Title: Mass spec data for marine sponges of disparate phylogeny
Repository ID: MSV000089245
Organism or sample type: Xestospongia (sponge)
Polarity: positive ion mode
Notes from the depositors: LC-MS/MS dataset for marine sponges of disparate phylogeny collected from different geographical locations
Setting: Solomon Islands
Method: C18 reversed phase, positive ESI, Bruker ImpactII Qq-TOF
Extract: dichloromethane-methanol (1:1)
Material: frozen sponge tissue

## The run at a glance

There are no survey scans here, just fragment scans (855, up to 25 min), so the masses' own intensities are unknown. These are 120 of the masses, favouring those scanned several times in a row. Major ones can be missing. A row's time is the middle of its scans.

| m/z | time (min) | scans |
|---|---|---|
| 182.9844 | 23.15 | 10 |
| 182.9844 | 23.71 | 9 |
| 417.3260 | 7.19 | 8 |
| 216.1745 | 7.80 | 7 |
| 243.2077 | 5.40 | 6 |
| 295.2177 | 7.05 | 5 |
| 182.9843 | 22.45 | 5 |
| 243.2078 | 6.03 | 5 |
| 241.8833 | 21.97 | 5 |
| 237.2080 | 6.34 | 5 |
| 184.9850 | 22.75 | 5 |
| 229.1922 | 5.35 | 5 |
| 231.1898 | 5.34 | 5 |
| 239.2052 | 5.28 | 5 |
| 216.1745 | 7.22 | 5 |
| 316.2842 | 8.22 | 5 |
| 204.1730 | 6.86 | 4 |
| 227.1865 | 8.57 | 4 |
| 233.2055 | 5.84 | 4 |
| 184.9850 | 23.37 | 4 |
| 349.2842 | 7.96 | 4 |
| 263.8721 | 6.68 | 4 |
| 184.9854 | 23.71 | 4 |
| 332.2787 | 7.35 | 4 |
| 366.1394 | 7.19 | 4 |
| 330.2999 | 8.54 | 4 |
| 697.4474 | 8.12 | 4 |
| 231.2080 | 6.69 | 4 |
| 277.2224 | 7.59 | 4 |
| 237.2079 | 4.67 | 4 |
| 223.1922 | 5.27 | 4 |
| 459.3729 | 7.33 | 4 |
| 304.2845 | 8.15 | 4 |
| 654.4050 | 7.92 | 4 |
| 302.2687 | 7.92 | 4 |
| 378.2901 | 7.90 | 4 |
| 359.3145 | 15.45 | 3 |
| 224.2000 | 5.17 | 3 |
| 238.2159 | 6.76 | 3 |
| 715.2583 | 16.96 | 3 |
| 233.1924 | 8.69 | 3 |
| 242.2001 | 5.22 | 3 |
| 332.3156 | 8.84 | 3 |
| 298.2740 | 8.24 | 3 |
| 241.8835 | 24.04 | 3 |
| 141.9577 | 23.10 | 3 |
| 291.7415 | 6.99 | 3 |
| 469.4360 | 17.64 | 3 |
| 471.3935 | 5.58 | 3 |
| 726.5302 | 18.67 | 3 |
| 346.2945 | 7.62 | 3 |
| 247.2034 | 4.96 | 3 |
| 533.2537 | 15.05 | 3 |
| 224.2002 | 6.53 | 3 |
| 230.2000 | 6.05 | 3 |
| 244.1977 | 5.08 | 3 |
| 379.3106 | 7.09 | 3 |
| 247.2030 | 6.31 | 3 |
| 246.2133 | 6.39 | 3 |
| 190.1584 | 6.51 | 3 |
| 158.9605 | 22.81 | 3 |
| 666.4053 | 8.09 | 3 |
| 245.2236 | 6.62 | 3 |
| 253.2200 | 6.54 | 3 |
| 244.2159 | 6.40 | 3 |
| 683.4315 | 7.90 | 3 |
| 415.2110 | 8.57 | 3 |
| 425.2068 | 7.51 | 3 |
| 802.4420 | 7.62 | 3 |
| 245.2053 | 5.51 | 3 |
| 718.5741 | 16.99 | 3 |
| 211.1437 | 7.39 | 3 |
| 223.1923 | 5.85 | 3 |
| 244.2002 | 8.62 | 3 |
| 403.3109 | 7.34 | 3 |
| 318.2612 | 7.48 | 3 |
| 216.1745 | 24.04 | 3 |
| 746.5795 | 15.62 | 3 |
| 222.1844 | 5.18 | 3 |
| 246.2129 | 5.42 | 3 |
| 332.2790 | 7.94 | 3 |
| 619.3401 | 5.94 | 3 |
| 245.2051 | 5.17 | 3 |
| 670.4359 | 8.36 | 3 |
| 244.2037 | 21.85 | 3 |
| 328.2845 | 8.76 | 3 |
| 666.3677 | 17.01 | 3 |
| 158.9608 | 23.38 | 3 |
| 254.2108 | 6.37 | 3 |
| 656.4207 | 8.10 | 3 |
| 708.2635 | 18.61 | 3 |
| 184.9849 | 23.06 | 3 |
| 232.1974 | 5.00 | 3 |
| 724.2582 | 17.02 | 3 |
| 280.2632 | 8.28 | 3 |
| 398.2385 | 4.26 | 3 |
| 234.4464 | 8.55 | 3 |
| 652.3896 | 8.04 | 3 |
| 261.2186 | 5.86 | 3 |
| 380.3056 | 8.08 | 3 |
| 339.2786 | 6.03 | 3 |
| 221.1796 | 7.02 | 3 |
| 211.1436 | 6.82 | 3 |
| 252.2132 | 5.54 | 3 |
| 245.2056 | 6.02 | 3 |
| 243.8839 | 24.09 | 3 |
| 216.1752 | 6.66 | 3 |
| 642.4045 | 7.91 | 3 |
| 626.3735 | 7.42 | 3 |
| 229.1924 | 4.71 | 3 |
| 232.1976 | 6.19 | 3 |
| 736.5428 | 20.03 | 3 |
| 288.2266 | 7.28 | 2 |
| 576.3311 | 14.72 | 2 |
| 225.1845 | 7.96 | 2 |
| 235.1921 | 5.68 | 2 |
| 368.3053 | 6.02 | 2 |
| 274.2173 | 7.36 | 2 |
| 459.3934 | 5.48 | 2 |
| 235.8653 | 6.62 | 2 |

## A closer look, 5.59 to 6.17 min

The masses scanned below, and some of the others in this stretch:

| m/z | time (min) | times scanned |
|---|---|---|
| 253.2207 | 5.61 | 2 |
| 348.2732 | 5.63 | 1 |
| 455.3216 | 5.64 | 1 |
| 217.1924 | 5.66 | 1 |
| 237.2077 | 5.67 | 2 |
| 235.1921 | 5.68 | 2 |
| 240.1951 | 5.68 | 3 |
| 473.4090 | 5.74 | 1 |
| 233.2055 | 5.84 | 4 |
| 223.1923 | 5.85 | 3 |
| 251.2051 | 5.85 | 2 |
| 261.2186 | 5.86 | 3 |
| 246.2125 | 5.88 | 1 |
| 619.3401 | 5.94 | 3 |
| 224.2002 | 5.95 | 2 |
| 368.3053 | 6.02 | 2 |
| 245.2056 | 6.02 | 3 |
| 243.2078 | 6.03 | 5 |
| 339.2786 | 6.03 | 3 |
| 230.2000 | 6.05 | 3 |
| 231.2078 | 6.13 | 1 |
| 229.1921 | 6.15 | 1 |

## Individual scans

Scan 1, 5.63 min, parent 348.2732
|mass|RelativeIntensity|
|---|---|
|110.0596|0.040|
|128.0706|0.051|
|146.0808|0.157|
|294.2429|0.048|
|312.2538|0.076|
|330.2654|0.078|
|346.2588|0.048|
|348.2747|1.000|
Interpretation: Ion C18H38NO5+, likely [M+H]+ of C18H37NO5; structure open.
Peak assignments:
- 348.2747 = C18H38NO5+ (precursor)
- 330.2654 = C18H36NO4+ (H2O lost)
- 312.2538 = C18H34NO3+ (2 H2O lost)
- 294.2429 = C18H32NO2+ (3 H2O lost)
- 146.0808 = C6H12NO3+
- 128.0706 = C6H10NO2+
- 110.0596 = C6H8NO+

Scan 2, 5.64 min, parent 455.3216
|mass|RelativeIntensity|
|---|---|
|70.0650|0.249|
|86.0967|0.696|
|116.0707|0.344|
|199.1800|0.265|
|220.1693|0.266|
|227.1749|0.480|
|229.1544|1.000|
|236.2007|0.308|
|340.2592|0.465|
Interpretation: Ion C23H43N4O5+, likely [M+H]+ of C23H42N4O5; structure open.
Peak assignments:
- 340.2592 = C18H34N3O3+ (C5H9NO2 lost)
- 236.2007 = C15H26NO+
- 229.1544 = C11H21N2O3+
- 227.1749 = C12H23N2O2+
- 220.1693 = C14H22NO+
- 199.1800 = C11H23N2O+
- 116.0707 = C5H10NO2+
- 86.0967 = C5H12N+
- 70.0650 = C4H8N+

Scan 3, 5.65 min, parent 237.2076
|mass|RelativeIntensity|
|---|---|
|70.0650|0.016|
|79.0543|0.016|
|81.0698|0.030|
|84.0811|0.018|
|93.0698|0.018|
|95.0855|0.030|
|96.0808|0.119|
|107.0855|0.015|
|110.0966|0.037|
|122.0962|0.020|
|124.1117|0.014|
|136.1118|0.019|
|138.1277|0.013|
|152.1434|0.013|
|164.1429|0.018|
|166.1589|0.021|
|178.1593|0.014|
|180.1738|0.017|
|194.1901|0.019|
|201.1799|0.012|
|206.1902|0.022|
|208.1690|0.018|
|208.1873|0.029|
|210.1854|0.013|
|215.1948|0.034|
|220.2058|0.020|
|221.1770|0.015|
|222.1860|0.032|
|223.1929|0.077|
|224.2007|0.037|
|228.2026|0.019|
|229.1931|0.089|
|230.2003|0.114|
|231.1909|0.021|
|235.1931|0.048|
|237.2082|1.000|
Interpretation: By mass alone: 166.1589 C11H20N+, 164.1429 C11H18N+, 152.1434 C10H18N+, 138.1277 C9H16N+, 136.1118 C9H14N+, 124.1117 C8H14N+, 122.0962 C8H12N+, 110.0966 C7H12N+, 96.0808 C6H10N+, 84.0811 C5H10N+, 70.0650 C4H8N+. Commonly read as 84.0811 (lysine or pipecolate immonium), though other structures fit.

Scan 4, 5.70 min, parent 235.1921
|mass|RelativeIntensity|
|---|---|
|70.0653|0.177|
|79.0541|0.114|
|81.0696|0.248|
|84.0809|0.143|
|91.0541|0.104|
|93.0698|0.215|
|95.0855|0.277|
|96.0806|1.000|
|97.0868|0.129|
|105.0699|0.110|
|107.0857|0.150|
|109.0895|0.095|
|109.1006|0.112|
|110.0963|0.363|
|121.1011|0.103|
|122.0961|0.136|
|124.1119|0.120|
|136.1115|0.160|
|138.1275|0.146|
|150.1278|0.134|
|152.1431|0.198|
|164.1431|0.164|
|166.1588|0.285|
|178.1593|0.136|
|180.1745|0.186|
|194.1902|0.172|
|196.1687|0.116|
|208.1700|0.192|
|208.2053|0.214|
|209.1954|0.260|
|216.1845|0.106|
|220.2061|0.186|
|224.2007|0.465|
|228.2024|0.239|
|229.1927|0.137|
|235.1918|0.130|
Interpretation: By mass alone: 166.1588 C11H20N+, 164.1431 C11H18N+, 152.1431 C10H18N+, 150.1278 C10H16N+, 138.1275 C9H16N+, 136.1115 C9H14N+, 124.1119 C8H14N+, 122.0961 C8H12N+, 110.0963 C7H12N+, 96.0806 C6H10N+, 84.0809 C5H10N+, 70.0653 C4H8N+. Commonly read as 70.0653 (proline immonium), though other structures fit.

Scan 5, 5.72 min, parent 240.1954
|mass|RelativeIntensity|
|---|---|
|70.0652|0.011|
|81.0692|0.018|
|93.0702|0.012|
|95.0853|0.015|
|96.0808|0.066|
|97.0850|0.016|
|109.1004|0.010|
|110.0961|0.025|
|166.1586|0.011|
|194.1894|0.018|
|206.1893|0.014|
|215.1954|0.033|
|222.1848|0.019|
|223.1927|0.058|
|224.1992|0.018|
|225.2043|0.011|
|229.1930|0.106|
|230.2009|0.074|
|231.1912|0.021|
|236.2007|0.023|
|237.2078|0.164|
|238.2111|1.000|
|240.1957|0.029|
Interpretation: Best ion formula, uncertain: C14H26NO2+. Much of the strong signal is not assigned to this ion.

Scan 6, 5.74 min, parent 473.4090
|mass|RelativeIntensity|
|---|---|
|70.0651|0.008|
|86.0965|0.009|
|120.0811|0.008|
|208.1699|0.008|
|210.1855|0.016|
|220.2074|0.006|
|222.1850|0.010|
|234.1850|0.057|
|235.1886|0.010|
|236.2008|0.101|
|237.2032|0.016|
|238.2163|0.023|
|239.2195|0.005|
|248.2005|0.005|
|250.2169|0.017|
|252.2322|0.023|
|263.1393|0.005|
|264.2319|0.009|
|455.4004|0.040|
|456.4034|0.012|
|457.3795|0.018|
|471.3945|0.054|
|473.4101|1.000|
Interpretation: Ion C30H53N2O2+, likely [M+H]+ of C30H52N2O2; structure open.
Candidates for C30H52N2O2 [M+H]+, with the chance of each:
- CC1CN2CCCC3CCCCCCC4OC5C(CCCCCC(C1=O)C32)CCCN5CC4C: 0.27
- not listed: 0.73
Peak assignments:
- 473.4101 = C30H53N2O2+ (precursor)
- 457.3795 = C29H49N2O2+ (CH4 lost)
- 455.4004 = C30H51N2O+ (H2O lost)
- 264.2319 = C17H30NO+
- 252.2322 = C16H30NO+
- 250.2169 = C16H28NO+
- 248.2005 = C16H26NO+
- 238.2163 = C15H28NO+
- 236.2008 = C15H26NO+
- 234.1850 = C15H24NO+
- 222.1850 = C14H24NO+
- 220.2074 = C15H26N+
- 210.1855 = C13H24NO+
- 208.1699 = C13H22NO+
- 86.0965 = C5H12N+
- 70.0651 = C4H8N+

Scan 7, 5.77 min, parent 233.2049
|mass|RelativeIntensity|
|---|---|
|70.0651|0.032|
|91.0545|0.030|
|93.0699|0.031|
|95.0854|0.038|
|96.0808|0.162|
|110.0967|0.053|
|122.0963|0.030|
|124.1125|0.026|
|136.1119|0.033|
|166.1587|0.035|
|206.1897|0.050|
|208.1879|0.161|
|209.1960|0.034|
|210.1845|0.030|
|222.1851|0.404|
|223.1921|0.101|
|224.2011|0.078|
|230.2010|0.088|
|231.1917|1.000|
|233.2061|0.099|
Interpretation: No annotation.

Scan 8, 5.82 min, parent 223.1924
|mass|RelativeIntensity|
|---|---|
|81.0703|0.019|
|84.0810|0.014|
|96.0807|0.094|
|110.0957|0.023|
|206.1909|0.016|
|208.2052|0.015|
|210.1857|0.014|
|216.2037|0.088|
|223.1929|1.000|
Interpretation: By mass alone: 96.0807 C6H10N+, 84.0810 C5H10N+. Commonly read as 84.0810 (lysine or pipecolate immonium), though other structures fit.

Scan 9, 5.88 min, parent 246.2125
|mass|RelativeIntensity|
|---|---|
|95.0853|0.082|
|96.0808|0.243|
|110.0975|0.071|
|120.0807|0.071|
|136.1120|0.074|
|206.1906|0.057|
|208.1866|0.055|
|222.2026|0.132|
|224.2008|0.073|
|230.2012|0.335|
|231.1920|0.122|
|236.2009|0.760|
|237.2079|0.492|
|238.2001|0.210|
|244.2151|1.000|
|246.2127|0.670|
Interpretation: Unassigned.

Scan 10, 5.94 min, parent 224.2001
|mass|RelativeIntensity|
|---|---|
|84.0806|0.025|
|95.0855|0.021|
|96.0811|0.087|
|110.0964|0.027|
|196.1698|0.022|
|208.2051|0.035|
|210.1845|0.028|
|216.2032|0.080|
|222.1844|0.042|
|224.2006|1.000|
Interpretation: Best ion formula, uncertain: C14H26NO+.
Peak assignments:
- 224.2006 = C14H26NO+ (precursor)
- 210.1845 = C13H24NO+ (CH2 lost)
- 196.1698 = C12H22NO+ (C2H4 lost)
- 110.0964 = C7H12N+ (C7H14O lost)
- 96.0811 = C6H10N+ (C8H16O lost)
- 95.0855 = C7H11+ (C7H15NO lost)
- 84.0806 = C5H10N+ (C9H16O lost)

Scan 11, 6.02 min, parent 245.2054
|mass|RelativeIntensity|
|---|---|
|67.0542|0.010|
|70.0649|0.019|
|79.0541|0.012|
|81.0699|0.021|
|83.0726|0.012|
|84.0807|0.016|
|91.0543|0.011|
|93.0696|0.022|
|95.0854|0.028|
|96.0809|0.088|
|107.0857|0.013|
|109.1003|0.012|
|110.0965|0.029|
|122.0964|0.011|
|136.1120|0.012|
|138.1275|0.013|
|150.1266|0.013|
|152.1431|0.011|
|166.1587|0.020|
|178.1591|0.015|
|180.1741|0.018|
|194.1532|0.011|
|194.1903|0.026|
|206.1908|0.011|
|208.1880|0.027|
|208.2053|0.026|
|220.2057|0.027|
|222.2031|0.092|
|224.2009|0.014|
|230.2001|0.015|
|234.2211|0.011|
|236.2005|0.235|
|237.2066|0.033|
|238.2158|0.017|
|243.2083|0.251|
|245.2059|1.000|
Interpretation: By mass alone: 84.0807 C5H10N+, 70.0649 C4H8N+.

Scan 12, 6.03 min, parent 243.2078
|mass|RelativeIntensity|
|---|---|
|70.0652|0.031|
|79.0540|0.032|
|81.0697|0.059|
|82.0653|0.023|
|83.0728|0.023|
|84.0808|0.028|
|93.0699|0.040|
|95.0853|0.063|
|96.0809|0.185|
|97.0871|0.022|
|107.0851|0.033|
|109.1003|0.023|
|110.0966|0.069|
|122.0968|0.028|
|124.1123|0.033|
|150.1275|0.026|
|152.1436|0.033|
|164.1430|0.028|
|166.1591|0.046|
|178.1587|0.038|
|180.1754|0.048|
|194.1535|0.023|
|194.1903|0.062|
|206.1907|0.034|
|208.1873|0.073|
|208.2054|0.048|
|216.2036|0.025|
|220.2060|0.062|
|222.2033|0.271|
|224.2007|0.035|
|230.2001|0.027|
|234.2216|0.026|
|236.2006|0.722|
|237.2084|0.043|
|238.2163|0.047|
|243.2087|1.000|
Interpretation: By mass alone: 166.1591 C11H20N+, 110.0966 C7H12N+, 96.0809 C6H10N+, 95.0853 C7H11+, 93.0699 C7H9+, 81.0697 C6H9+.

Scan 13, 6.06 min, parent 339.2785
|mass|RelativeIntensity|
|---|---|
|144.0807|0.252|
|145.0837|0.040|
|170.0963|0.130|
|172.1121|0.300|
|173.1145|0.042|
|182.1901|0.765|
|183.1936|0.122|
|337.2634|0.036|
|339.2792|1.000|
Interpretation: Ion C23H35N2+, likely [M+H]+ of C23H34N2; structure open.
Peak assignments:
- 339.2792 = C23H35N2+ (precursor)
- 182.1901 = C12H24N+ (C11H11N lost)
- 172.1121 = C12H14N+ (C11H21N lost)
- 170.0963 = C12H12N+ (C11H23N lost)

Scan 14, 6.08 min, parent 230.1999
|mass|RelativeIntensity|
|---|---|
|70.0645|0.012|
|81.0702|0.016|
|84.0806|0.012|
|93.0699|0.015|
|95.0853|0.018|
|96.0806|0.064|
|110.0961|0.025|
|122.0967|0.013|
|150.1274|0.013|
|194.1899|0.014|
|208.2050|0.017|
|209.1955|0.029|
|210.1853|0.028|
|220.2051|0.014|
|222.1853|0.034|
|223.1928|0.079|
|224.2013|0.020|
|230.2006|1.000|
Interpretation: No confident match or formula.

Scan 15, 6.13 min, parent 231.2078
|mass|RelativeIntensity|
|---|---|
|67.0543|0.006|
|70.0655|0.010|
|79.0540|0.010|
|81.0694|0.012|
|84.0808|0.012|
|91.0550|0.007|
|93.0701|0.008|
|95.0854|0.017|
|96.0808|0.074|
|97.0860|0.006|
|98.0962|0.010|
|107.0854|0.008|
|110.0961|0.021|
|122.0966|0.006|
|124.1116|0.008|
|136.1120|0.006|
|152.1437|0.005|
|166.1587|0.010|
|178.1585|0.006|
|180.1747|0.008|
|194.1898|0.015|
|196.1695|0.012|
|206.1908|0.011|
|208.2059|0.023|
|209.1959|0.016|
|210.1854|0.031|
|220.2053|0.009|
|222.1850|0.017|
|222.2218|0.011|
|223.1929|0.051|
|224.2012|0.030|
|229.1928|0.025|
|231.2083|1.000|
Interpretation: Precursor loses H2O + NH3 to 196.1695. By mass alone: 98.0962 C6H12N+, 95.0854 C7H11+, 84.0808 C5H10N+, 81.0694 C6H9+, 70.0655 C4H8N+, 67.0543 C5H7+. Commonly read as 84.0808 (lysine or pipecolate immonium), though other structures fit.

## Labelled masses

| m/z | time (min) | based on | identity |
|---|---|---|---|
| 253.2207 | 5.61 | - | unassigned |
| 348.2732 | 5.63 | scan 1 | probably C18H37NO5 [M+H]+ |
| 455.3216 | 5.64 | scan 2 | probably C23H42N4O5 [M+H]+ |
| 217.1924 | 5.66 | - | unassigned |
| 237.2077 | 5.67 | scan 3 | unassigned |
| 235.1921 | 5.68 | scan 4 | unassigned |
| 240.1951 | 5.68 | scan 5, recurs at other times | tentatively C14H26NO2+ (the spectrum may be mixed) (perhaps background, or a peak's tail) |
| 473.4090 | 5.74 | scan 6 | probably C30H52N2O2 [M+H]+ |
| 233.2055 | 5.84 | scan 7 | unassigned |
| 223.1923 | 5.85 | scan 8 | unassigned |
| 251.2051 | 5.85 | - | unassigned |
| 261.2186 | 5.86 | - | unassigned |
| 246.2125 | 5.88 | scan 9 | unassigned |
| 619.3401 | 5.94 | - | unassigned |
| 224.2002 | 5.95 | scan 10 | tentatively C14H26NO+ |
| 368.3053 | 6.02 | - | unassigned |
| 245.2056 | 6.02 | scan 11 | unassigned |
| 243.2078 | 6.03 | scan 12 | unassigned |
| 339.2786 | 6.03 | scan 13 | probably C23H34N2 [M+H]+ |
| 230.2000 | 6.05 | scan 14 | unassigned |
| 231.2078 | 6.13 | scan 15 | unassigned |
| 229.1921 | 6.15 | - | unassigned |